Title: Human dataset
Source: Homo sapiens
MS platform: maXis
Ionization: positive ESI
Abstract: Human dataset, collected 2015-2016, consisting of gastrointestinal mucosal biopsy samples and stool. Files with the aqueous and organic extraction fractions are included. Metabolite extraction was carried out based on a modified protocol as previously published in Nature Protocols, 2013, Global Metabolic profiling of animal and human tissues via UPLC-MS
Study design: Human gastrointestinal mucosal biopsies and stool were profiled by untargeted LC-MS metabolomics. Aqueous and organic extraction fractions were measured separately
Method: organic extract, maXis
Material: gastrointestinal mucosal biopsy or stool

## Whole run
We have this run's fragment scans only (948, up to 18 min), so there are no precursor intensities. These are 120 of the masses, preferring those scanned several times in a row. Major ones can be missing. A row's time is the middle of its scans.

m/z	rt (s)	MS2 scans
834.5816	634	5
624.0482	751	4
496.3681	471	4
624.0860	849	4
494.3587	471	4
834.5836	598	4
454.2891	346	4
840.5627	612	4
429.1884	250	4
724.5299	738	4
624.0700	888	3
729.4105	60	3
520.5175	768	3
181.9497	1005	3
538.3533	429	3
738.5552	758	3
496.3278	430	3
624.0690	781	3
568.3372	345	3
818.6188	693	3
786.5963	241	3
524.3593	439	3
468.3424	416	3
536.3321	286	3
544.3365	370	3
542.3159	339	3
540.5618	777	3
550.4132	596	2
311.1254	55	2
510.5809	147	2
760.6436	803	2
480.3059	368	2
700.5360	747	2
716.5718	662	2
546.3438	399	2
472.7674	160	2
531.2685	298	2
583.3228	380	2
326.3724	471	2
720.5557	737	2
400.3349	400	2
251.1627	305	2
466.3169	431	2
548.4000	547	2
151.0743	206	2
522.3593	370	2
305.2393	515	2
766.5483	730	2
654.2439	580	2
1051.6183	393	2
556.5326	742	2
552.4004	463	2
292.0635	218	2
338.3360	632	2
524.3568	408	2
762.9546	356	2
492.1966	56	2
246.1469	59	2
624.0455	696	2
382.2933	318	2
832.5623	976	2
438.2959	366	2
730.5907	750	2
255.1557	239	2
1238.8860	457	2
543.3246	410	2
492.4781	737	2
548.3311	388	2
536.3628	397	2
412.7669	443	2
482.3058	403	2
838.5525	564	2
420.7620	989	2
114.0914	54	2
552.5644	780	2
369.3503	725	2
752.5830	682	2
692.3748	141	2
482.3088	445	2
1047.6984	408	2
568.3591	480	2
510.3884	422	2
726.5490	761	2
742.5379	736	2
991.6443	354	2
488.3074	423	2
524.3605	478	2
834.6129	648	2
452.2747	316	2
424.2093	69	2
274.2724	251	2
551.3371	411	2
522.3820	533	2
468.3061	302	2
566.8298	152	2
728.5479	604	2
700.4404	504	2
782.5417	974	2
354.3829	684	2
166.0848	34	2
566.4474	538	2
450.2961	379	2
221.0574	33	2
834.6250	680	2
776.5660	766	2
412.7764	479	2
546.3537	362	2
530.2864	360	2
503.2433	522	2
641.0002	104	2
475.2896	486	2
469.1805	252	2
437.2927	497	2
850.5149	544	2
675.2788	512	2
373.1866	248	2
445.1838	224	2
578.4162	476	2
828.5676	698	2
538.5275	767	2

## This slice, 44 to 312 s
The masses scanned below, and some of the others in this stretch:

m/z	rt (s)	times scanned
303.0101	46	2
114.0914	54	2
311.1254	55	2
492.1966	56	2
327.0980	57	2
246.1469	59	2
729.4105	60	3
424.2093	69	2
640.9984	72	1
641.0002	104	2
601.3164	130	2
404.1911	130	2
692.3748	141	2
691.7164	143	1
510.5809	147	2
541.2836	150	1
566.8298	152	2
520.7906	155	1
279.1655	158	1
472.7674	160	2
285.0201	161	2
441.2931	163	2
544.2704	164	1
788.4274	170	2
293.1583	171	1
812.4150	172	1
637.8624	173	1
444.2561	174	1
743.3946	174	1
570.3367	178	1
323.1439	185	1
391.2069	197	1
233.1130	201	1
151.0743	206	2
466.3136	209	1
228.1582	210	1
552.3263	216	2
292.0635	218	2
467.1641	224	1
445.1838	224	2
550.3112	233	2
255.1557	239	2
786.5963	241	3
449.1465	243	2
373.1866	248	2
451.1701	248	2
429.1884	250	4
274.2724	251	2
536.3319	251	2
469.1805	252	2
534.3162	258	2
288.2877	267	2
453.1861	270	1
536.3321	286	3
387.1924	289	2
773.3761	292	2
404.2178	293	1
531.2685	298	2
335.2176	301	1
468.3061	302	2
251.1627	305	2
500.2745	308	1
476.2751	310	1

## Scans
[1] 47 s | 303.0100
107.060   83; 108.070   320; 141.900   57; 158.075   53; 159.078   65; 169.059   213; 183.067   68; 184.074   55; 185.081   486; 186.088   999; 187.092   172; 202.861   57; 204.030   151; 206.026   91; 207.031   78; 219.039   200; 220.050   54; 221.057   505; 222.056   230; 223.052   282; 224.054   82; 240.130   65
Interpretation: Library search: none. No formula scored well. Losses from the precursor: SO3 to 223.052.

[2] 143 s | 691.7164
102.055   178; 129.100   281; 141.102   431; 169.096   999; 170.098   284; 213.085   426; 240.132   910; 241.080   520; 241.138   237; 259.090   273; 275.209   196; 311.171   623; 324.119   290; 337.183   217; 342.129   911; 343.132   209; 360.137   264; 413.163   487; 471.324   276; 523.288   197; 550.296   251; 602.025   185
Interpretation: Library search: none. No formula scored well. By mass alone: 141.102 C7H13N2O+, 102.055 C4H8NO2+.

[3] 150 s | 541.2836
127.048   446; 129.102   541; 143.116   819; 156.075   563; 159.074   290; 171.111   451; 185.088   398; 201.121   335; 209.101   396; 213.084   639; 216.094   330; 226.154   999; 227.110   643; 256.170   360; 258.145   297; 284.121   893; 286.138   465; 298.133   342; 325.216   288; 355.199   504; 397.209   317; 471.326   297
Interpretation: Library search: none. No formula scored well. By mass alone: 129.102 C6H13N2O+.

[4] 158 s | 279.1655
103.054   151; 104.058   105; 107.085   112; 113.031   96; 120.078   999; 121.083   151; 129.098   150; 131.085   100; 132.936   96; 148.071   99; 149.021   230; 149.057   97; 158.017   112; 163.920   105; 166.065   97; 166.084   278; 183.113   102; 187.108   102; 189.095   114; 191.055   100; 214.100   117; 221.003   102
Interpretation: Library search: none. No formula scored well.

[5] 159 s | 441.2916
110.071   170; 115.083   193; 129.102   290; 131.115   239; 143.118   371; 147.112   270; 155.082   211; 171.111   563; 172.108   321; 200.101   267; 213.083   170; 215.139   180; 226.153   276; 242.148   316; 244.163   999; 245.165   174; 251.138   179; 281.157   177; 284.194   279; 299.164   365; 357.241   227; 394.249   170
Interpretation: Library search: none. No formula scored well. By mass alone: 143.118 C7H15N2O+, 129.102 C6H13N2O+.

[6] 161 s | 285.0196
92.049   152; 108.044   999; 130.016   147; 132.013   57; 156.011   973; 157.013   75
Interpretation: Sulfachloropyridazine, Nc1ccc(S(=O)(=O)Nc2ccc(Cl)nn2)cc1 or a close isomer (C10H9ClN4O2S, [M+H]+). Confidence 0.94. Class: Benzene and substituted derivatives.
Chance of each structure for C10H9ClN4O2S [M+H]+:
- 0.45 Sulfachloropyridazine, Nc1ccc(S(=O)(=O)Nc2ccc(Cl)nn2)cc1
- 0.04 Sulfaclozine, Nc1ccc(S(=O)(=O)Nc2cncc(Cl)n2)cc1
- 0.51 other
Peak formulas, by exact mass:
- 156.011 = C6H6NO2S+
- 130.016 = C4H5ClN3+
- 108.044 = C6H6NO+
- 92.049 = C6H6N+

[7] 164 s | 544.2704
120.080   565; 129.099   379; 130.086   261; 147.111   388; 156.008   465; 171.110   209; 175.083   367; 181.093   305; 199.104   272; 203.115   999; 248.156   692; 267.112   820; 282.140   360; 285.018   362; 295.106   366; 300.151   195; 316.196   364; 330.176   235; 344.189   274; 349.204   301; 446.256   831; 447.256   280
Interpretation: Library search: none. No formula scored well. By mass alone: 130.086 C6H12NO2+, 120.080 C8H10N+. Commonly read as 120.080 (phenylalanine immonium), though other structures fit.

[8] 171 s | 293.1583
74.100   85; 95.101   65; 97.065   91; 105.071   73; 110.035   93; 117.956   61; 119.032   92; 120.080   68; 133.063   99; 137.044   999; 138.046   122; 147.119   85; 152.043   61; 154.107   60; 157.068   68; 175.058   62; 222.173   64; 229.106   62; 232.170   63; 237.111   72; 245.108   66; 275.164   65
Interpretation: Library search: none. Tentative formulas, best first: C14H21N4O3+, score 0.43. By mass alone: 154.107 C6H12N5+, 120.080 C8H10N+, 97.065 C6H9O+.

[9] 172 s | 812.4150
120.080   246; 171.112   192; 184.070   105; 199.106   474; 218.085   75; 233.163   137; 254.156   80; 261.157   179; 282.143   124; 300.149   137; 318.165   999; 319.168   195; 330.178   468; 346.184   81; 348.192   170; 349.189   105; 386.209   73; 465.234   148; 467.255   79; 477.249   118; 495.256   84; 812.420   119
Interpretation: Best ion formula, uncertain: C40H58N7O11+. Confidence 0.69.
Chance of each structure for C40H57N7O11 [M+H]+:
- 0.13 CC(C)CC(NC(=O)C(N)Cc1ccccc1)C(=O)NC(CO)C(=O)NC(Cc1ccccc1)C(=O)N1CCCC1C(=O)NC(C(=O)NC(C(=O)O)C(C)O)C(C)O (in silico)
- 0.87 other
Peak formulas, by exact mass:
- 812.420 = C40H58N7O11+ precursor
- 349.189 = C22H25N2O2+
- 233.163 = C14H21N2O+
- 199.106 = C9H15N2O3+
- 171.112 = C8H15N2O2+
- 120.080 = C8H10N+

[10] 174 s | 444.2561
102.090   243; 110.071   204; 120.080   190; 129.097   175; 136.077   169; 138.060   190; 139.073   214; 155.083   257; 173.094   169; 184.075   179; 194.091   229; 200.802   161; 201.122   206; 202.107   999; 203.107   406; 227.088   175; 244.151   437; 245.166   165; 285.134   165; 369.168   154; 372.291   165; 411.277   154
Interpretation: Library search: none. No formula scored well. By mass alone: 120.080 C8H10N+. Commonly read as 120.080 (phenylalanine immonium), though other structures fit.

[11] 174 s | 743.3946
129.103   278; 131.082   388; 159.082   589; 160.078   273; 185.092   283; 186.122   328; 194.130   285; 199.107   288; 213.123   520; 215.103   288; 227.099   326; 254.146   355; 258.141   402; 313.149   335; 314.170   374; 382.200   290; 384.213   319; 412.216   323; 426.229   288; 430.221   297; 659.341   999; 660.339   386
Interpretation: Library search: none. No formula scored well.

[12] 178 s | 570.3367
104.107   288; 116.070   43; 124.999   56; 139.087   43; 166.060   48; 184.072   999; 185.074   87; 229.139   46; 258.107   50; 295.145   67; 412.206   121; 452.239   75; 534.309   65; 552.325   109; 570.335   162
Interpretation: Tentatively the lipid LPC 18:1;O3 (C26H52NO10P, [M+H]+). This scan alone may not settle the call. Confidence 0.88.
Peak formulas, by exact mass:
- 570.335 = C26H53NO10P+ precursor
- 552.325 = C26H51NO9P+ (H2O lost)
- 452.239 = C20H39NO8P+
- 412.206 = C17H35NO8P+
- 258.107 = C8H21NO6P+
- 124.999 = C2H6O4P+
- 116.070 = C5H10NO2+
- 104.107 = C5H14NO+

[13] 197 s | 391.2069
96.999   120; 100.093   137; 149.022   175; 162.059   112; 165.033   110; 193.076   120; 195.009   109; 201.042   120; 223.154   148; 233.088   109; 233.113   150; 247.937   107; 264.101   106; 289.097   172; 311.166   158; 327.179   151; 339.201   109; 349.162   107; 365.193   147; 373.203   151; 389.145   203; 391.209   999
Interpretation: Best ion formula, uncertain: C20H32NaO6+. Some main peaks are unassigned, so the spectrum may be mixed.

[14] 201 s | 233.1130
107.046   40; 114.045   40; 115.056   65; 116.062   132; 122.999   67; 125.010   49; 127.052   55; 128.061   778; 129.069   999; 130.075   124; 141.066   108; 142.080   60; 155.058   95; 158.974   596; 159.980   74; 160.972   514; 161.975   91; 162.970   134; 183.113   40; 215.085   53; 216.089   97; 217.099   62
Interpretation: Best ion formula, uncertain: C12H18NaO3+. Another ion of the same compound would help confirm this. Confidence 0.89.
Peak formulas, by exact mass:
- 129.069 = C10H9+
- 128.061 = C10H8+•
- 116.062 = C9H8+•
- 107.046 = C5H8NaO+

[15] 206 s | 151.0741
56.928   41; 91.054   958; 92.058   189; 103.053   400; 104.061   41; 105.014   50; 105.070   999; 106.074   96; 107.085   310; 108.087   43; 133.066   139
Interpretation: Likely formula C9H10O2 ([M+H]+, ion C9H11O2+). Confidence 0.99.
Chance of each structure for C9H10O2 [M+H]+:
- 0.12 3,5-dimethylbenzoic acid, Cc1cc(C)cc(C(=O)O)c1
- 0.05 3,4-Dimethylbenzoic acid, Cc1ccc(C(=O)O)cc1C
- 0.04 2,4-dimethylbenzoic acid, Cc1ccc(C(=O)O)c(C)c1
- 0.79 other
Peak formulas, by exact mass:
- 107.085 = C8H11+ (CO2 lost)
- 105.070 = C8H9+ (CH2O2 lost)
- 103.053 = C8H7+ (CH4O2 lost)
- 91.054 = C7H7+ (C2H4O2 lost)

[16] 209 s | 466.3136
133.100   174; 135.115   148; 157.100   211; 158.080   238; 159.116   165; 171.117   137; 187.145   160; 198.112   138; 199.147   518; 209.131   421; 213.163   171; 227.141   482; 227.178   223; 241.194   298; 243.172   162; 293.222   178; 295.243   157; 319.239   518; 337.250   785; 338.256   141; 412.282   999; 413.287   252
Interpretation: Formula C26H43NO6, ion [M+H]+. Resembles glycocholic acid (CC(CCC(=O)NCC(=O)O)C1CCC2C3C(O)CC4CC(O)CCC4(C)C3CC(O)C12C) but not peak for peak; possibly an isomer.
Peak formulas, by exact mass:
- 412.282 = C26H38NO3+ (3 H2O lost)
- 337.250 = C24H33O+
- 319.239 = C24H31+
- 243.172 = C17H23O+
- 241.194 = C18H25+
- 227.178 = C17H23+
- 227.141 = C16H19O+
- 213.163 = C16H21+
- 209.131 = C16H17+
- 199.147 = C15H19+
- 159.116 = C12H15+
- 158.080 = C7H12NO3+
- 157.100 = C12H13+
- 133.100 = C10H13+

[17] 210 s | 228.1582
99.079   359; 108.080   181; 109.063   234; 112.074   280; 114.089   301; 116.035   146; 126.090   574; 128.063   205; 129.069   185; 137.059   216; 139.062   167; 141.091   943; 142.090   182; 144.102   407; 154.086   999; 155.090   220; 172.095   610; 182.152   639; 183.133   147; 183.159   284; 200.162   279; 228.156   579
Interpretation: Likely formula C12H21NO3 ([M+H]+, ion C12H22NO3+). Confidence 0.84.
Peak formulas, by exact mass:
- 228.156 = C12H22NO3+ precursor
- 200.162 = C11H22NO2+ (CO lost)
- 182.152 = C11H20NO+ (CH2O2 lost)
- 172.095 = C8H14NO3+ (C4H8 lost)
- 154.086 = C8H12NO2+ (C4H10O lost)
- 144.102 = C7H14NO2+ (C5H8O lost)
- 141.091 = C8H13O2+ (C4H9NO lost)
- 139.062 = C7H9NO2+•
- 129.069 = C10H9+
- 126.090 = C7H12NO+
- 112.074 = C6H10NO+
- 108.080 = C7H10N+
- 99.079 = C6H11O+

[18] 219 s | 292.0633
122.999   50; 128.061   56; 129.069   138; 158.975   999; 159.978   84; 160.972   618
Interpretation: The ion is C16H16Cl2N+. Confidence 1.00.
Peak formulas, by exact mass:
- 158.975 = C7H5Cl2+
- 129.069 = C10H9+
- 122.999 = C7H4Cl+

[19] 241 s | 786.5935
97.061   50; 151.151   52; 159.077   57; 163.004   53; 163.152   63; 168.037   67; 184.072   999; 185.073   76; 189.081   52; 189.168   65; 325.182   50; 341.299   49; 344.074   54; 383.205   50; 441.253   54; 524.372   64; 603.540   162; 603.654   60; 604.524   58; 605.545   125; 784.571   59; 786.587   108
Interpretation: phosphatidylcholine; PC 36:2; C44H84NO8P; [M+H]+.
Peak formulas, by exact mass:
- 605.545 = C39H73O4+
- 524.372 = C26H55NO7P+

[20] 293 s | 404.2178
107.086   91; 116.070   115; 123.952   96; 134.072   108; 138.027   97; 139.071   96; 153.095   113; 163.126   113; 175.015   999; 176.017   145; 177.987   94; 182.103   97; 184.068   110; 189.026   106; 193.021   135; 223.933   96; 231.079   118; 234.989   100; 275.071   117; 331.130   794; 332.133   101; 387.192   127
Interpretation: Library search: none. No formula scored well. Losses from the precursor: NH3 to 387.192. By mass alone: 116.070 C5H10NO2+, 107.086 C8H11+.

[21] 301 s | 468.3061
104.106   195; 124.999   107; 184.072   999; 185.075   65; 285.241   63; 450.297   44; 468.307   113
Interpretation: Lipid: LPC 14:0 (C22H46NO7P, [M+H]+).
Peak formulas, by exact mass:
- 468.307 = C22H47NO7P+ precursor
- 450.297 = C22H45NO6P+ (H2O lost)
- 285.241 = C17H33O3+
- 124.999 = C2H6O4P+
- 104.106 = C5H14NO+

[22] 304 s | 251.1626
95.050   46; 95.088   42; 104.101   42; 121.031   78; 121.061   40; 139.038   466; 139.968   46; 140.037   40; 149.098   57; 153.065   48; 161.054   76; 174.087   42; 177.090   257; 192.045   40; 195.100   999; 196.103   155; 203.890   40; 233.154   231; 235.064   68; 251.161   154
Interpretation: Likely formula C15H22O3 ([M+H]+, ion C15H23O3+). This scan alone may not settle the call. Confidence 0.74.
Chance of each structure for C15H22O3 [M+H]+:
- 0.13 butyl 4-butoxybenzoate, CCCCOC(=O)c1ccc(OCCCC)cc1
- 0.87 other
Peak formulas, by exact mass:
- 251.161 = C15H23O3+ precursor
- 195.100 = C11H15O3+ (C4H8 lost)
- 177.090 = C11H13O2+ (C4H10O lost)
- 139.038 = C7H7O3+

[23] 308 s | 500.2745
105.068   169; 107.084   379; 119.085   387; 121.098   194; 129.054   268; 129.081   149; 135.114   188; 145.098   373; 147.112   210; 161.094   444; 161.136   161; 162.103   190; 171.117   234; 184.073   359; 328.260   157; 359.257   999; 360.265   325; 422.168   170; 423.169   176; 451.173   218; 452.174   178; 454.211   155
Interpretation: Best ion formula, uncertain: C25H43NO7P+.

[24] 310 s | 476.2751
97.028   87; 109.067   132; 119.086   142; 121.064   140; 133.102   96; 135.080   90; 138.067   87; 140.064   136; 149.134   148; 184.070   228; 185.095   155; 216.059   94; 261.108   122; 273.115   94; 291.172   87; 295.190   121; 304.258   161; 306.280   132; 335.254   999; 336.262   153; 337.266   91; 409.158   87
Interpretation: Best ion formula, uncertain: C23H43NO7P+. This scan alone may not settle the call.

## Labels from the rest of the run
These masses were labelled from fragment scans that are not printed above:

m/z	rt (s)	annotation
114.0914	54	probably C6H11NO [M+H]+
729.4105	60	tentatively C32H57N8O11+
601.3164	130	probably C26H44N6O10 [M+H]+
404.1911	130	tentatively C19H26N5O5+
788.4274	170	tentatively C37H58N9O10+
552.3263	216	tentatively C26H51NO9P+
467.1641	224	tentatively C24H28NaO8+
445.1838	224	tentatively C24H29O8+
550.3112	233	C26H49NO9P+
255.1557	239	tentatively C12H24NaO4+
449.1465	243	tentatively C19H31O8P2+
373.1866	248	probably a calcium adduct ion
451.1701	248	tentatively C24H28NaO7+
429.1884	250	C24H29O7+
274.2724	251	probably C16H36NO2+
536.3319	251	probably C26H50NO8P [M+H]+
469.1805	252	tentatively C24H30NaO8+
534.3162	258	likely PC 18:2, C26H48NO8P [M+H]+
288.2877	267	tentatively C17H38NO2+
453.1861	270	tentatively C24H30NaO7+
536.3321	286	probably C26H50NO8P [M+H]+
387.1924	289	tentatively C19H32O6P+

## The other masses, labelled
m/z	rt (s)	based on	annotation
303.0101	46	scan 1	unknown
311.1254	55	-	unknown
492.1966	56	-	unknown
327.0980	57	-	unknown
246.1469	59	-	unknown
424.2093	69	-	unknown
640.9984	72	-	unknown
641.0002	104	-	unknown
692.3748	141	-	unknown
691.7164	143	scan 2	unknown
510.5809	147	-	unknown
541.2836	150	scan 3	unknown
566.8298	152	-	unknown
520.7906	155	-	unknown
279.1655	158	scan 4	unknown
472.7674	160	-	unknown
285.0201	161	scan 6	Sulfachloropyridazine or an isomer, C10H9ClN4O2S [M+H]+, often an added standard
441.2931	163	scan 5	unknown
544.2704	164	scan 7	unknown
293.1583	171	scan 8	unknown
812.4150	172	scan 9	tentatively C40H58N7O11+
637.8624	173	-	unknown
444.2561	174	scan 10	unknown
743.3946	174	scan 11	unknown
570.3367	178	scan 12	tentatively LPC 18:1;O3, C26H52NO10P [M+H]+
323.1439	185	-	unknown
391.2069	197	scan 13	tentatively C20H32NaO6+ (the spectrum may be mixed)
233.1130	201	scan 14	tentatively C12H18NaO3+
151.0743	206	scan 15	probably C9H10O2 [M+H]+
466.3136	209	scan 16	tentatively glycocholic acid or an isomer, C26H43NO6 [M+H]+
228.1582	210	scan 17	probably C12H21NO3 [M+H]+
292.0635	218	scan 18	C16H16Cl2N+
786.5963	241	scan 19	PC 36:2, C44H84NO8P [M+H]+
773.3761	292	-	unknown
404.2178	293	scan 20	unknown
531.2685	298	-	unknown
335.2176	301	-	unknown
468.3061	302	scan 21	LPC 14:0, C22H46NO7P [M+H]+
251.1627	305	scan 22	probably C15H22O3 [M+H]+
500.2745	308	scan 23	tentatively C25H43NO7P+
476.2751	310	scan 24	tentatively C23H43NO7P+